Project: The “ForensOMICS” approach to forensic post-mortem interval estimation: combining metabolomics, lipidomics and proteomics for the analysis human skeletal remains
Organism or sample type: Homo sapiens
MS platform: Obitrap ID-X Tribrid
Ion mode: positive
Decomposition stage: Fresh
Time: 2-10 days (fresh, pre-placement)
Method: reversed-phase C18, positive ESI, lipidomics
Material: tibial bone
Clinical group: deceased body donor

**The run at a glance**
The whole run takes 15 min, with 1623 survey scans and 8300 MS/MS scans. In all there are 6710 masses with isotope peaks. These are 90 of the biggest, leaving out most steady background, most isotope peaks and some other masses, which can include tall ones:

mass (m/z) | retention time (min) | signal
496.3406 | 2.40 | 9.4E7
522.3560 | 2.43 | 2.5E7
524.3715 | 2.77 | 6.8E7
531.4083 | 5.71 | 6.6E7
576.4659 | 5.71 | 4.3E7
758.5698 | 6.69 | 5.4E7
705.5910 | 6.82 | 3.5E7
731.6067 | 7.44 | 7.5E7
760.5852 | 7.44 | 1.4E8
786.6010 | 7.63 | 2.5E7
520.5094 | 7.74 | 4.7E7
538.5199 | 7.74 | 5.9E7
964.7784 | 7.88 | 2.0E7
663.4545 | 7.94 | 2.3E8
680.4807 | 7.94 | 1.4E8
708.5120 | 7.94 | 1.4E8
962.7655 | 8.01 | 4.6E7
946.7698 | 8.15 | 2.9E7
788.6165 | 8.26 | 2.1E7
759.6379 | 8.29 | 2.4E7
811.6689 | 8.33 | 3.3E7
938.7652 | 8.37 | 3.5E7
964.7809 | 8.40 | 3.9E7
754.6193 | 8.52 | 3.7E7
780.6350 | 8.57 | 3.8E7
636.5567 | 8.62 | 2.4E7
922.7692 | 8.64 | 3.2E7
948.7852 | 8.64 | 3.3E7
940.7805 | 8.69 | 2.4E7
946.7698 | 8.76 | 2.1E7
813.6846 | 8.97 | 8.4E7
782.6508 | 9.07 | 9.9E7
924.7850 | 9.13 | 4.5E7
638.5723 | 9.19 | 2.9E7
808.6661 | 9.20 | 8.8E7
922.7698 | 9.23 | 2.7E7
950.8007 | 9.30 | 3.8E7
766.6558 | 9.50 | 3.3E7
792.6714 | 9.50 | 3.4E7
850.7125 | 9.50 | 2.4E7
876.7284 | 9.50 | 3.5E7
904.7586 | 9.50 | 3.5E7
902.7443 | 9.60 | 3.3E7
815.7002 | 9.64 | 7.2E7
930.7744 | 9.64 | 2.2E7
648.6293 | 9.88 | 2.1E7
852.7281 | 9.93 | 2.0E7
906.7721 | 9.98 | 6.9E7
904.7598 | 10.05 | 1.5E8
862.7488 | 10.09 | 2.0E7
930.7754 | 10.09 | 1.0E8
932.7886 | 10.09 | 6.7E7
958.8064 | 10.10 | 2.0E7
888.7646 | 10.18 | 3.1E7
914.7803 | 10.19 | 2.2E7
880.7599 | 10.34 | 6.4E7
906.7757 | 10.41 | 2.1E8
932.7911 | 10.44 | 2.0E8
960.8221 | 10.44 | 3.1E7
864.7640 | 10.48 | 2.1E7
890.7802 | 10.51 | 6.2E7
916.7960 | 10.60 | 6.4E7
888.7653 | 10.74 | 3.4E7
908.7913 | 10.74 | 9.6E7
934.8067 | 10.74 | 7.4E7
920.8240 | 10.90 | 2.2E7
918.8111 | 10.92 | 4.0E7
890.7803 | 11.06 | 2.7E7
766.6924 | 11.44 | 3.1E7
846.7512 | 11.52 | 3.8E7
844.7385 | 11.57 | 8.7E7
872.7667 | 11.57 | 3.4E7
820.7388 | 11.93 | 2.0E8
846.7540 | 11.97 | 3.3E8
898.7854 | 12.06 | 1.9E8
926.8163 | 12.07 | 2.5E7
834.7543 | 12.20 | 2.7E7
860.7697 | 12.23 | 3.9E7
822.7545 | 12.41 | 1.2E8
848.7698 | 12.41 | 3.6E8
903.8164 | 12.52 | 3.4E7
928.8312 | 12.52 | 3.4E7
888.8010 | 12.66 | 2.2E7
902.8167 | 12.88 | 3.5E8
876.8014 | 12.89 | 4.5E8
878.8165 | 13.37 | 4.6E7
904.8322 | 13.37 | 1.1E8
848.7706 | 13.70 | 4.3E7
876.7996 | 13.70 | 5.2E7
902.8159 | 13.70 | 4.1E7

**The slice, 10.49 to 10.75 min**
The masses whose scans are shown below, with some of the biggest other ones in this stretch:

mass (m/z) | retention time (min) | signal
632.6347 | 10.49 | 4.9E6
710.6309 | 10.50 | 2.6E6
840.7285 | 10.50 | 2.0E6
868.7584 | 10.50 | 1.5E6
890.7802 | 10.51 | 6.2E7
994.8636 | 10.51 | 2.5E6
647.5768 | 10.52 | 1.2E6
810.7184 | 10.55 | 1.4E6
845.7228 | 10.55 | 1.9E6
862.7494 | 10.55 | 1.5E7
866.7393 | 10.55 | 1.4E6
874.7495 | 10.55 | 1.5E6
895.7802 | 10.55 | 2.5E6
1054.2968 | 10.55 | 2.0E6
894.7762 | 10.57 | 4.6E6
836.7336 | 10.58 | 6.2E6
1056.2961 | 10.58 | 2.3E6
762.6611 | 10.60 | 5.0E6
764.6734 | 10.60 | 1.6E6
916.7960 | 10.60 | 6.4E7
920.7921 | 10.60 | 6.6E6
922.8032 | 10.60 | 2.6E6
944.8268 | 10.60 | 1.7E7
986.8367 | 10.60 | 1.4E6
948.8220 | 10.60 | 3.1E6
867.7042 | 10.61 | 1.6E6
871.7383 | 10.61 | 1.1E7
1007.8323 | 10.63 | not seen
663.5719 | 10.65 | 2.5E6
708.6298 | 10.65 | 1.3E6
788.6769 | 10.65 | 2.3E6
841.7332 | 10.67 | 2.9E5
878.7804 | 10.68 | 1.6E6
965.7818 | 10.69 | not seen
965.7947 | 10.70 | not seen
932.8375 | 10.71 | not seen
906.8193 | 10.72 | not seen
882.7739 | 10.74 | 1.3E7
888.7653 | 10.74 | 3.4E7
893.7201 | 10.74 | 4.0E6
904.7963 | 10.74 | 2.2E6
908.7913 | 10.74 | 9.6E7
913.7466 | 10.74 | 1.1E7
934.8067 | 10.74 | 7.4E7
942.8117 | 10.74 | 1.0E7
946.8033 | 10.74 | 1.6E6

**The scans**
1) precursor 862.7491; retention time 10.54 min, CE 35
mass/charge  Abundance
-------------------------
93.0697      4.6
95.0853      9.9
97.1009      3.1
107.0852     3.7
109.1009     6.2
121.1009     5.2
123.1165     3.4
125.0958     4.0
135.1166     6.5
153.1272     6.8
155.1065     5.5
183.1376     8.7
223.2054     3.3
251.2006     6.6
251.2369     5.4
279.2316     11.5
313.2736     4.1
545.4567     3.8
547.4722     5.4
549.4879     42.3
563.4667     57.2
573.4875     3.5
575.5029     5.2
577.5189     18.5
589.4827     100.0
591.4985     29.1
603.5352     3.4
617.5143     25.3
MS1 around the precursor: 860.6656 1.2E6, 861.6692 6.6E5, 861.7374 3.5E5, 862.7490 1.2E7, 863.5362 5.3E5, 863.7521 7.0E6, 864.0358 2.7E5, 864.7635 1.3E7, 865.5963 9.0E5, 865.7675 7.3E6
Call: Ion formula probably C53H100NO7+.
Peak formulas, by exact mass: 617.5143 C39H69O5+ | 591.4985 C37H67O5+ | 589.4827 C37H65O5+ | 577.5189 C37H69O4+ | 575.5029 C37H67O4+ | 563.4667 C35H63O5+ | 549.4879 C35H65O4+ | 547.4722 C35H63O4+ | 313.2736 C19H37O3+ | 279.2316 C18H31O2+ | 251.2369 C17H31O+ | 251.2006 C16H27O2+ | 183.1376 C11H19O2+ | 155.1065 C9H15O2+ | 153.1272 C10H17O+ | 135.1166 C10H15+ | 125.0958 C8H13O+ | 109.1009 C8H13+ | 95.0853 C7H11+ | 93.0697 C7H9+

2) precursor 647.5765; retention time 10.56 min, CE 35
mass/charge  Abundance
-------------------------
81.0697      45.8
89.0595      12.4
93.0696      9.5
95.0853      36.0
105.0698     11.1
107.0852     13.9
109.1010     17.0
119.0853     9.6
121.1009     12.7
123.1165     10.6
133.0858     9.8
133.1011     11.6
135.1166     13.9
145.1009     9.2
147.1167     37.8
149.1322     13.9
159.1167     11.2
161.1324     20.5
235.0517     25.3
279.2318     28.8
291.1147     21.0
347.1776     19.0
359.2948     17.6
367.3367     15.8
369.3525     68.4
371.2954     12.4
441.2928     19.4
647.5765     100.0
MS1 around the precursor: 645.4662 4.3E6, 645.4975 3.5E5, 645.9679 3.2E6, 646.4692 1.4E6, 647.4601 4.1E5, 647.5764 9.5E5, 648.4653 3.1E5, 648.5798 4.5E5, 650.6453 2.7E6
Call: Tentatively the lipid CE 18:3 (C45H74O2, [M+H]+).
Peak formulas, by exact mass: 647.5765 precursor | 371.2954 C25H39O2+ | 369.3525 C27H45+ | 367.3367 C27H43+ | 359.2948 C24H39O2+ | 279.2318 C18H31O2+ | 161.1324 C12H17+ | 159.1167 C12H15+ | 149.1322 C11H17+ | 147.1167 C11H15+ | 145.1009 C11H13+ | 135.1166 C10H15+ | 123.1165 C9H15+ | 119.0853 C9H11+ | 109.1010 C8H13+ | 107.0852 C8H11+ | 105.0698 C8H9+ | 95.0853 C7H11+ | 93.0696 C7H9+ | 81.0697 C6H9+

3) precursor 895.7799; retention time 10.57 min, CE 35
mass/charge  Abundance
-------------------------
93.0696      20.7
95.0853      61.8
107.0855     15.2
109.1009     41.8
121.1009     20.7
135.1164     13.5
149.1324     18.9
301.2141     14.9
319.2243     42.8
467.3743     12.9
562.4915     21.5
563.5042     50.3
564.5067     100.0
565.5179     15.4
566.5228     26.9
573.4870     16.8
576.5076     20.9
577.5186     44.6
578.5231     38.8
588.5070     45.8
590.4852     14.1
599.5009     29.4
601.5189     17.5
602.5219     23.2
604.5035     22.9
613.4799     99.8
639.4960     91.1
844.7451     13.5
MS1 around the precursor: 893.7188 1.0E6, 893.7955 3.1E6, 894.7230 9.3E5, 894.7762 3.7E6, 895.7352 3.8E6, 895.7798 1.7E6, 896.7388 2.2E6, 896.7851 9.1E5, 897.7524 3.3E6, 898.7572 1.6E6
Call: Fragments with one fitting formula: 149.1324 C11H17+, 135.1164 C10H15+, 109.1009 C8H13+, 107.0855 C8H11+, 95.0853 C7H11+, 93.0696 C7H9+. No formula scored well. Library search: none. The spectrum may be mixed.

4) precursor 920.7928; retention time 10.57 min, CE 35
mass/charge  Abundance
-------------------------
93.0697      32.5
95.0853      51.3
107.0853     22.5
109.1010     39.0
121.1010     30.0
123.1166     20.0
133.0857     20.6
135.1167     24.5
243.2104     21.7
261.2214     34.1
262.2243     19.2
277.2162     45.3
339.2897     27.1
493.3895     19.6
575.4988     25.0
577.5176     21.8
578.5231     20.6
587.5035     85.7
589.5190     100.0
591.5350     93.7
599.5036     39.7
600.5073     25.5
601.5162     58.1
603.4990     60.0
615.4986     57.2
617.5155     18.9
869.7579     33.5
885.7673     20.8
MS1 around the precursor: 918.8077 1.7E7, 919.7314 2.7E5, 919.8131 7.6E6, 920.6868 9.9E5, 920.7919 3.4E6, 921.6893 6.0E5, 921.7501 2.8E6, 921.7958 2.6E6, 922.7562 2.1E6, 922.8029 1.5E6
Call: C56H106NO8+; most likely C56H102O8 as [M+NH4]+. No structure assigned.
Peak formulas, by exact mass: 617.5155 C39H69O5+ | 603.4990 C38H67O5+ | 601.5162 C39H69O4+ | 600.5073 C39H68O4+• | 591.5350 C38H71O4+ | 589.5190 C38H69O4+ | 587.5035 C38H67O4+ | 577.5176 C37H69O4+ | 493.3895 C30H53O5+ | 339.2897 C21H39O3+ | 277.2162 C18H29O2+ | 261.2214 C18H29O+ | 243.2104 C18H27+ | 135.1167 C10H15+ | 123.1166 C9H15+ | 109.1010 C8H13+ | 107.0853 C8H11+ | 95.0853 C7H11+ | 93.0697 C7H9+

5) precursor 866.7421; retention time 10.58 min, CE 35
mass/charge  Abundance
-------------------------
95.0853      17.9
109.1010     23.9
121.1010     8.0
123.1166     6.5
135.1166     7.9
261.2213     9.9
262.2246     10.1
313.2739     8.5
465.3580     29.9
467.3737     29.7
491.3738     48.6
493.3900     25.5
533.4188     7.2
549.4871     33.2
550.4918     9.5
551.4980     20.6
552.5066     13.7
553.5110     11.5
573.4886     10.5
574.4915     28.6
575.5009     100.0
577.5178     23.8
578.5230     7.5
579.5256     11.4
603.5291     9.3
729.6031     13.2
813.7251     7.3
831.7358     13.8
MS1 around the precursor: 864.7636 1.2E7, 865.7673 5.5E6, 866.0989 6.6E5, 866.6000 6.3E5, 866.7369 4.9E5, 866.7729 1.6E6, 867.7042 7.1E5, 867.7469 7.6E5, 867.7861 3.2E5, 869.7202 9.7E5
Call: Fragments with one fitting formula: 135.1166 C10H15+, 123.1166 C9H15+, 109.1010 C8H13+, 95.0853 C7H11+. No formula scored well. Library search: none. The spectrum may be mixed.

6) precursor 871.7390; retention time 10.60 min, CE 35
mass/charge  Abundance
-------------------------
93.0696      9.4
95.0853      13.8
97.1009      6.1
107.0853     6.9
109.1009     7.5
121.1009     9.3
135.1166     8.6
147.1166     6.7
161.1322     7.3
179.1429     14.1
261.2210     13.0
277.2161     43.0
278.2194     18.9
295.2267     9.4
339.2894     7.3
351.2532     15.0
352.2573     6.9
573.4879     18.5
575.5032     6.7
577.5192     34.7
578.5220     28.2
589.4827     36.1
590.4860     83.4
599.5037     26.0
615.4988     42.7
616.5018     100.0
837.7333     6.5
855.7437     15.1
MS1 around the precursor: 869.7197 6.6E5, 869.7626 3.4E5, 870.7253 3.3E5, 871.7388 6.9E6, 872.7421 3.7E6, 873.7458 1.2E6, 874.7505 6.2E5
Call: Ion formula probably C55H99O7+. Likely class: Glycerolipids.
Peak formulas, by exact mass: 615.4988 C39H67O5+ | 599.5037 C39H67O4+ | 589.4827 C37H65O5+ | 577.5192 C37H69O4+ | 575.5032 C37H67O4+ | 573.4879 C37H65O4+ | 351.2532 C21H35O4+ | 339.2894 C21H39O3+ | 295.2267 C18H31O3+ | 277.2161 C18H29O2+ | 261.2210 C18H29O+ | 179.1429 C12H19O+ | 161.1322 C12H17+ | 147.1166 C11H15+ | 135.1166 C10H15+ | 109.1009 C8H13+ | 107.0853 C8H11+ | 97.1009 C7H13+ | 95.0853 C7H11+ | 93.0696 C7H9+

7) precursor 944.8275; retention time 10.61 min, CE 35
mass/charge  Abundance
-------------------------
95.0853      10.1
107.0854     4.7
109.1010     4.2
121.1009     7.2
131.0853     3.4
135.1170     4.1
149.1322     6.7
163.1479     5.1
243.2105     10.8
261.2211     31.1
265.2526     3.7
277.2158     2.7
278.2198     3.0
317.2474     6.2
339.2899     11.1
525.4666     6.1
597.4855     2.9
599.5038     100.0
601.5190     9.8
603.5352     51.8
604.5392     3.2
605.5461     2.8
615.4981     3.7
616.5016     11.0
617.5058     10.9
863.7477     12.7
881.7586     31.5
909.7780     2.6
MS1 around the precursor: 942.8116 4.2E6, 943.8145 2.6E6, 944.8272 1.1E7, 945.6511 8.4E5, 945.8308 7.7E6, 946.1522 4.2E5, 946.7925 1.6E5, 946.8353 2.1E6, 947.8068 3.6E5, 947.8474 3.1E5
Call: C59H110NO7+; most likely C59H106O7 as [M+NH4]+. No structure assigned.
Peak formulas, by exact mass: 881.7586 C57H101O6+ | 863.7477 C57H99O5+ | 603.5352 C39H71O4+ | 601.5190 C39H69O4+ | 599.5038 C39H67O4+ | 525.4666 C36H61O2+ | 339.2899 C21H39O3+ | 317.2474 C21H33O2+ | 261.2211 C18H29O+ | 243.2105 C18H27+ | 163.1479 C12H19+ | 149.1322 C11H17+ | 135.1170 C10H15+ | 109.1010 C8H13+ | 107.0854 C8H11+ | 95.0853 C7H11+

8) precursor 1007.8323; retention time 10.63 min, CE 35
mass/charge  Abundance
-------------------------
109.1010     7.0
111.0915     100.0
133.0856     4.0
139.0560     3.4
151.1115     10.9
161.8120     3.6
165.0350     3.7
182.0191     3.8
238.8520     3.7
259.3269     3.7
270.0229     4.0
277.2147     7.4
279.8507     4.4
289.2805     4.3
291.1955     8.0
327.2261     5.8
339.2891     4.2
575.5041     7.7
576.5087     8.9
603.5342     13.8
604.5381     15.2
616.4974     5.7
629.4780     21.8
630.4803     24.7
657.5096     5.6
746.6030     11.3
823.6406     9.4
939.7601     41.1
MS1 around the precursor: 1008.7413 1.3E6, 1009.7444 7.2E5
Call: Fragments with one fitting formula: 111.0915 C6H11N2+, 109.1010 C8H13+. No formula scored well. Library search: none.

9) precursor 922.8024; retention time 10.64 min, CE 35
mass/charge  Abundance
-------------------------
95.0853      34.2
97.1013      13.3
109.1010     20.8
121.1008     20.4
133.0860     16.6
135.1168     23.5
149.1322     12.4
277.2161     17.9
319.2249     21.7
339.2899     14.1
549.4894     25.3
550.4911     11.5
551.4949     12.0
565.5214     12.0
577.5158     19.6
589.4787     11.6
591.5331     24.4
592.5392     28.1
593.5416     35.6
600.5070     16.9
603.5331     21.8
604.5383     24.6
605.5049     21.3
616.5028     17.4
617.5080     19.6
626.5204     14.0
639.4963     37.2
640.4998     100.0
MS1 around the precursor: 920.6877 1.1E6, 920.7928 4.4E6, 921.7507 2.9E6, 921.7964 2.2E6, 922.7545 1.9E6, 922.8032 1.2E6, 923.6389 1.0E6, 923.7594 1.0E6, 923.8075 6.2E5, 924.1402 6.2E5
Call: Fragments with one fitting formula: 149.1322 C11H17+, 135.1168 C10H15+, 109.1010 C8H13+, 97.1013 C7H13+, 95.0853 C7H11+. No formula scored well. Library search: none. The spectrum may be mixed.

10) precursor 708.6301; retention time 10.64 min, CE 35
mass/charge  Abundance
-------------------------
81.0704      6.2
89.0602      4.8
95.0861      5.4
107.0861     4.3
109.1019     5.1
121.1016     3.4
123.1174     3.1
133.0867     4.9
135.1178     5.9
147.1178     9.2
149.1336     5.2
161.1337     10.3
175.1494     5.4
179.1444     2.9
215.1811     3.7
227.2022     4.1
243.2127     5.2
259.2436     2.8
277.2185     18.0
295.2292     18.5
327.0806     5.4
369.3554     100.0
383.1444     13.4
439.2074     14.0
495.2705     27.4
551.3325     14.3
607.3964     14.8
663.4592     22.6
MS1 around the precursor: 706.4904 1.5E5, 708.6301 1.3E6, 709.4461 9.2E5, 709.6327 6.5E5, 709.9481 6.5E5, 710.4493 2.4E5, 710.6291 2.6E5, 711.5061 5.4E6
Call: C47H82NO3+; most likely C47H78O3 as [M+NH4]+. No structure assigned. Some main peaks are unassigned, so the spectrum may be mixed.

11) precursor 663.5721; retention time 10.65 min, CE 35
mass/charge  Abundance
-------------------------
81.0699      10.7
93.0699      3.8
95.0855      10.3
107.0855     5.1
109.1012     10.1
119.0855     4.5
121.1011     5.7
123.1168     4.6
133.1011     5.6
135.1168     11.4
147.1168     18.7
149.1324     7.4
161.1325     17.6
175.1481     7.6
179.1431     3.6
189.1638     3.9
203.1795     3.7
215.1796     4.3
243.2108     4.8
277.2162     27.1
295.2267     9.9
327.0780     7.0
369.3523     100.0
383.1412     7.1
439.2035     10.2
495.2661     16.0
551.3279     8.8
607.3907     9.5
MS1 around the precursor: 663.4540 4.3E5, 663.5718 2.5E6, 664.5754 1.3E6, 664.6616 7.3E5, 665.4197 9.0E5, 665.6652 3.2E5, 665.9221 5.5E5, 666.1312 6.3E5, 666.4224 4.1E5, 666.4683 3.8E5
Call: C45H75O3+; most likely C45H74O3 as [M+H]+. No structure assigned.
Candidates for C45H74O3 [M+H]+, with the chance of each: CCCCCCCc1ccc(CCCCCCC(=O)OC2CCC3(C)C(=CCC4C3CCC3(C)C(C(C)CCCC(C)C)CCC43)C2)o1: 10% | CCCCCc1ccc(CCCCCCCCC(=O)OC2CCC3(C)C(=CCC4C3CCC3(C)C(C(C)CCCC(C)C)CCC43)C2)o1: 5% | CCCCCc1oc(CCCCCCC(=O)OC2CCC3(C)C(=CCC4C3CCC3(C)C(C(C)CCCC(C)C)CCC43)C2)c(C)c1C: 4% | not listed: 81%
Peak formulas, by exact mass: 369.3523 C27H45+ | 295.2267 C18H31O3+ | 277.2162 C18H29O2+ | 243.2108 C18H27+ | 215.1796 C16H23+ | 175.1481 C13H19+ | 161.1325 C12H17+ | 149.1324 C11H17+ | 147.1168 C11H15+ | 135.1168 C10H15+ | 123.1168 C9H15+ | 119.0855 C9H11+ | 109.1012 C8H13+ | 107.0855 C8H11+ | 95.0855 C7H11+ | 81.0699 C6H9+

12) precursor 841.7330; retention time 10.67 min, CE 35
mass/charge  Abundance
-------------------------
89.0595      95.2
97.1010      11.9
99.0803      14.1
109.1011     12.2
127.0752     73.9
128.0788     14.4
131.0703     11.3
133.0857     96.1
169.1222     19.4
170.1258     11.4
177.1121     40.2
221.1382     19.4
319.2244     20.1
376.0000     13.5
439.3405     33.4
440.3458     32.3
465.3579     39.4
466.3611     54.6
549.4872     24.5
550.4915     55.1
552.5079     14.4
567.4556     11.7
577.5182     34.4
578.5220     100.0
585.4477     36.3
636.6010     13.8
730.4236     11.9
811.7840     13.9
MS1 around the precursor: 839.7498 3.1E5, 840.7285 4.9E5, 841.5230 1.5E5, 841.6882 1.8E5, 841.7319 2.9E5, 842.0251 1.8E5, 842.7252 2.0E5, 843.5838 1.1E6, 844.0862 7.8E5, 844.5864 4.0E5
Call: Fragments with one fitting formula: 169.1222 C10H17O2+, 131.0703 C6H11O3+, 109.1011 C8H13+, 97.1010 C7H13+, 89.0595 C4H9O2+. No formula scored well. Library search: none. The spectrum may be mixed.

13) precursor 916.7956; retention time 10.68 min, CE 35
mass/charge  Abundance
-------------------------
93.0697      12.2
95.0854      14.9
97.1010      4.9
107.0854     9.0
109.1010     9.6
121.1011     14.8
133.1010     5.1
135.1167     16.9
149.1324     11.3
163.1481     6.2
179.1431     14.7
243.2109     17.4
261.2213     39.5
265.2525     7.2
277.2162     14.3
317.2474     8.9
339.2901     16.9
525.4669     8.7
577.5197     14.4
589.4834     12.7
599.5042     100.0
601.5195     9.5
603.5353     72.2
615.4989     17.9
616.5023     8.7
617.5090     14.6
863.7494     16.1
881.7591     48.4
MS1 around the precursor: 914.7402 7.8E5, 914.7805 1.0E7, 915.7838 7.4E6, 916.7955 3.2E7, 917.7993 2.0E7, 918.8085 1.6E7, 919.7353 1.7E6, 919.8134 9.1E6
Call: C57H102O7, [M+NH4]+: TG 54:4;O or an isomer (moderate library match).
Peak formulas, by exact mass: 881.7591 C57H101O6+ (H2O + NH3 lost) | 863.7494 C57H99O5+ (2 H2O + NH3 lost) | 601.5195 C39H69O4+ | 599.5042 C39H67O4+ | 589.4834 C37H65O5+ | 339.2901 C21H39O3+ | 317.2474 C21H33O2+ | 265.2525 C18H33O+ | 261.2213 C18H29O+ | 243.2109 C18H27+ | 163.1481 C12H19+ | 149.1324 C11H17+ | 135.1167 C10H15+ | 97.1010 C7H13+

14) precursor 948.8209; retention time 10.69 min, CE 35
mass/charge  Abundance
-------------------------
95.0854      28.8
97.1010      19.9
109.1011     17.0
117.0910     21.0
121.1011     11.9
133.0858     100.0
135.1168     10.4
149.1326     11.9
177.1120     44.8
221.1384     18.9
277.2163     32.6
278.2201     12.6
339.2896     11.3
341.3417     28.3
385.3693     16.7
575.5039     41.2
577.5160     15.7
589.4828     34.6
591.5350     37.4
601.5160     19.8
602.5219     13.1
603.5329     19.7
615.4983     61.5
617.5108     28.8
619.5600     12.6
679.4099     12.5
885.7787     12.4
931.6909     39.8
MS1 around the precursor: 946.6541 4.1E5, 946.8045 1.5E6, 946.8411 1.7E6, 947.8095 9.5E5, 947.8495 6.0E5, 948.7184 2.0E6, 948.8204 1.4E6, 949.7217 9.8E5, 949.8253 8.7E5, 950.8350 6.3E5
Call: Fragments with one fitting formula: 149.1326 C11H17+, 135.1168 C10H15+, 117.0910 C6H13O2+, 109.1011 C8H13+, 97.1010 C7H13+, 95.0854 C7H11+. No formula scored well. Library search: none. The spectrum may be mixed.

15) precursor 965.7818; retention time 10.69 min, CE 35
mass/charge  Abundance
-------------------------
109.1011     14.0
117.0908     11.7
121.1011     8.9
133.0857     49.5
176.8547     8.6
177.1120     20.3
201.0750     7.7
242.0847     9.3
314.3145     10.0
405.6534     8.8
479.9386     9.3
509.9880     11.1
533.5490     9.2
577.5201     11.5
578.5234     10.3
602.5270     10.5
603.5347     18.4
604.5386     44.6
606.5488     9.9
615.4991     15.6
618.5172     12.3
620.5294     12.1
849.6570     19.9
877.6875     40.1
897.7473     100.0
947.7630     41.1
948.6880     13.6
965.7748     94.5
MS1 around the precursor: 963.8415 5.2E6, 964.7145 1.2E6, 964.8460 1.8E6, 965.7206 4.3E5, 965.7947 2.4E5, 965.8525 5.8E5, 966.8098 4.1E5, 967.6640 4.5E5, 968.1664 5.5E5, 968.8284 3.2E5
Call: Ion formula probably C59H106NaO8+.
Peak formulas, by exact mass: 965.7748 precursor | 947.7630 C59H104NaO7+ (H2O lost) | 897.7473 C55H102NaO7+ (C4H4O lost) | 877.6875 C54H94NaO7+ (C5H12O lost) | 849.6570 C52H90NaO7+ | 615.4991 C39H67O5+ | 577.5201 C37H69O4+ | 201.0750 C9H13O5+ | 117.0908 C6H13O2+ | 109.1011 C8H13+

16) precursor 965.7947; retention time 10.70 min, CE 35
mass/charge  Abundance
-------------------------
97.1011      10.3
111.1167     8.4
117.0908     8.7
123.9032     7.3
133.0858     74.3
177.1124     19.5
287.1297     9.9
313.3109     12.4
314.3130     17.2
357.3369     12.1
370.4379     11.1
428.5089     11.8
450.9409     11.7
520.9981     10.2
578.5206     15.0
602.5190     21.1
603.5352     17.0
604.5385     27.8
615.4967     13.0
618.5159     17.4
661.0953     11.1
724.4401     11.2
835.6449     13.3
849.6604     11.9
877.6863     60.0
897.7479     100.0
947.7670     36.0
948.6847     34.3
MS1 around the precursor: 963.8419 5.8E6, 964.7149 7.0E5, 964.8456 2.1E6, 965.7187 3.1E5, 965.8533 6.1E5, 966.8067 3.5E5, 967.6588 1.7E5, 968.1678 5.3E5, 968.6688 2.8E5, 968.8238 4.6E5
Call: Fragments with one fitting formula: 111.1167 C8H15+, 97.1011 C7H13+. No formula scored well. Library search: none.

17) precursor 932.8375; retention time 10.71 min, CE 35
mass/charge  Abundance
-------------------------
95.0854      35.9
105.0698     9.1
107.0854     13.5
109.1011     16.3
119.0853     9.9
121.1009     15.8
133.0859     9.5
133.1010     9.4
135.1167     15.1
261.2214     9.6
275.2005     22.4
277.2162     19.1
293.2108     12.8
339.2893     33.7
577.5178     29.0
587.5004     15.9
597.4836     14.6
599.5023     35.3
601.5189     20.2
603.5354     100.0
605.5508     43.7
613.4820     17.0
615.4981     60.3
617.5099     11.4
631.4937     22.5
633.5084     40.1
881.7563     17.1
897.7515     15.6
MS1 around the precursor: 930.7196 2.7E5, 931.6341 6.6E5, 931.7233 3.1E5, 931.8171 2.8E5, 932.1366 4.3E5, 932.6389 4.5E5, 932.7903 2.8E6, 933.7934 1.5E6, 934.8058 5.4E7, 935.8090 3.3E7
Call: Fragments with one fitting formula: 135.1167 C10H15+, 119.0853 C9H11+, 109.1011 C8H13+, 107.0854 C8H11+, 105.0698 C8H9+, 95.0854 C7H11+. No formula scored well. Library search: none.

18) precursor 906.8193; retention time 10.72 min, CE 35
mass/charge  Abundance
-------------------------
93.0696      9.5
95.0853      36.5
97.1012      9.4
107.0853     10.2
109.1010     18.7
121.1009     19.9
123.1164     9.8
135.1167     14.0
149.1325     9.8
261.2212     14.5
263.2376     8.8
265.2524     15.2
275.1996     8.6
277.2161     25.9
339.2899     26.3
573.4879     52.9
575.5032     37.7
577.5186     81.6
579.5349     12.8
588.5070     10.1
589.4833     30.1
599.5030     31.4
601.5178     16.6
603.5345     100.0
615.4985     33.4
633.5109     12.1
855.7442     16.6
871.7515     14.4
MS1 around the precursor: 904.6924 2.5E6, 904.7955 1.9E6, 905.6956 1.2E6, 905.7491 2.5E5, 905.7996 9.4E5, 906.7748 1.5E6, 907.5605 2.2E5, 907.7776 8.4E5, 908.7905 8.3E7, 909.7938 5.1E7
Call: Fragments with one fitting formula: 149.1325 C11H17+, 135.1167 C10H15+, 123.1164 C9H15+, 109.1010 C8H13+, 107.0853 C8H11+, 97.1012 C7H13+, 95.0853 C7H11+, 93.0696 C7H9+. No formula scored well. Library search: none.

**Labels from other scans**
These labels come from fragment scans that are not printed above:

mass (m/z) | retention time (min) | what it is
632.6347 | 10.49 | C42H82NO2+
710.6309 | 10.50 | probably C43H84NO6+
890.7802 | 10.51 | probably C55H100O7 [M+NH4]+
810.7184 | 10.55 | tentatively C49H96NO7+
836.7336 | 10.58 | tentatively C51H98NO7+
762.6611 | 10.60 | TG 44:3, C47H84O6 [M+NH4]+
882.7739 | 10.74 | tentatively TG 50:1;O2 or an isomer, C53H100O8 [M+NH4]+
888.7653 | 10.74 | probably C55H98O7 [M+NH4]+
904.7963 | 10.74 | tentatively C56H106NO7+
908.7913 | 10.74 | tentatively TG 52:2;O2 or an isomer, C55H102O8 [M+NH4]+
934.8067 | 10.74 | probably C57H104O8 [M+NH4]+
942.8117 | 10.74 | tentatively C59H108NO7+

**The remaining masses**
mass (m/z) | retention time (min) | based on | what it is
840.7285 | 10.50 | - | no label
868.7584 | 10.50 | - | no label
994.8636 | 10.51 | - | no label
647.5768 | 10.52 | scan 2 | tentatively CE 18:3, C45H74O2 [M+H]+
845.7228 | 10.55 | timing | probably [M+H]+ of the molecule that gives 862.7494 (tentatively C53H96O7)
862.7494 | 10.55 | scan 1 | tentatively C53H100NO7+, which with 845.7228 and 867.7042 fits [M+NH4]+ of C53H96O7
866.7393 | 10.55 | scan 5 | no label
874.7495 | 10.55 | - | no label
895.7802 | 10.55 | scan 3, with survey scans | probably an isotope peak of 894.7762
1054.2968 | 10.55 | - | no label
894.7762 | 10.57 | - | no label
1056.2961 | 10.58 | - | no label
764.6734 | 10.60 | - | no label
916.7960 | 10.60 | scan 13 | tentatively TG 54:4;O or an isomer, C57H102O7 [M+NH4]+
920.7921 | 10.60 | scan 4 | probably C56H102O8 [M+NH4]+
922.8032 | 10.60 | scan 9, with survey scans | probably an isotope peak of 920.7921
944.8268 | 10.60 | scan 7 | probably C59H106O7 [M+NH4]+
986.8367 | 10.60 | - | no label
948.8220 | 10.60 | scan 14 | no label
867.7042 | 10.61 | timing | probably [M+Na]+ of the molecule that gives 862.7494 (tentatively C53H96O7)
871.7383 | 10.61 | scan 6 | tentatively C55H99O7+
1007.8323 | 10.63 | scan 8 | no label
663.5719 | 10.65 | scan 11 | probably C45H74O3 [M+H]+
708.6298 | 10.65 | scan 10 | probably C47H78O3 [M+NH4]+ (the spectrum may be mixed)
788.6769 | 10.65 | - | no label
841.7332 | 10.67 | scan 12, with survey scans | probably an isotope peak of 840.7286
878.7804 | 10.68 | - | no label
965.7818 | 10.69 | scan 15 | tentatively C59H106NaO8+ (not in the survey scan, so doubtful)
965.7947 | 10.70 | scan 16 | no label
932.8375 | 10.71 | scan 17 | no label
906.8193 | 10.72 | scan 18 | no label
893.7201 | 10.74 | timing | probably [M+Na]+ of the molecule that gives 888.7653 (C55H98O7)
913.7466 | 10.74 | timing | probably [M+Na]+ of the molecule that gives 908.7913 (tentatively TG 52:2;O2 or an isomer)
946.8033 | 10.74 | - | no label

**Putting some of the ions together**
- At 10.55 min, 3 masses probably come from one molecule, C53H96O7: 862.7494 [M+NH4]+, 845.7228 [M+H]+ and 867.7042 [M+Na]+.
- At 10.74 min, 2 masses probably come from one molecule, tentatively TG 52:2;O2 or an isomer (C55H102O8): 908.7913 [M+NH4]+ and 913.7466 [M+Na]+.
- At 10.74 min, 2 masses probably come from one molecule, C55H98O7: 888.7653 [M+NH4]+ and 893.7201 [M+Na]+.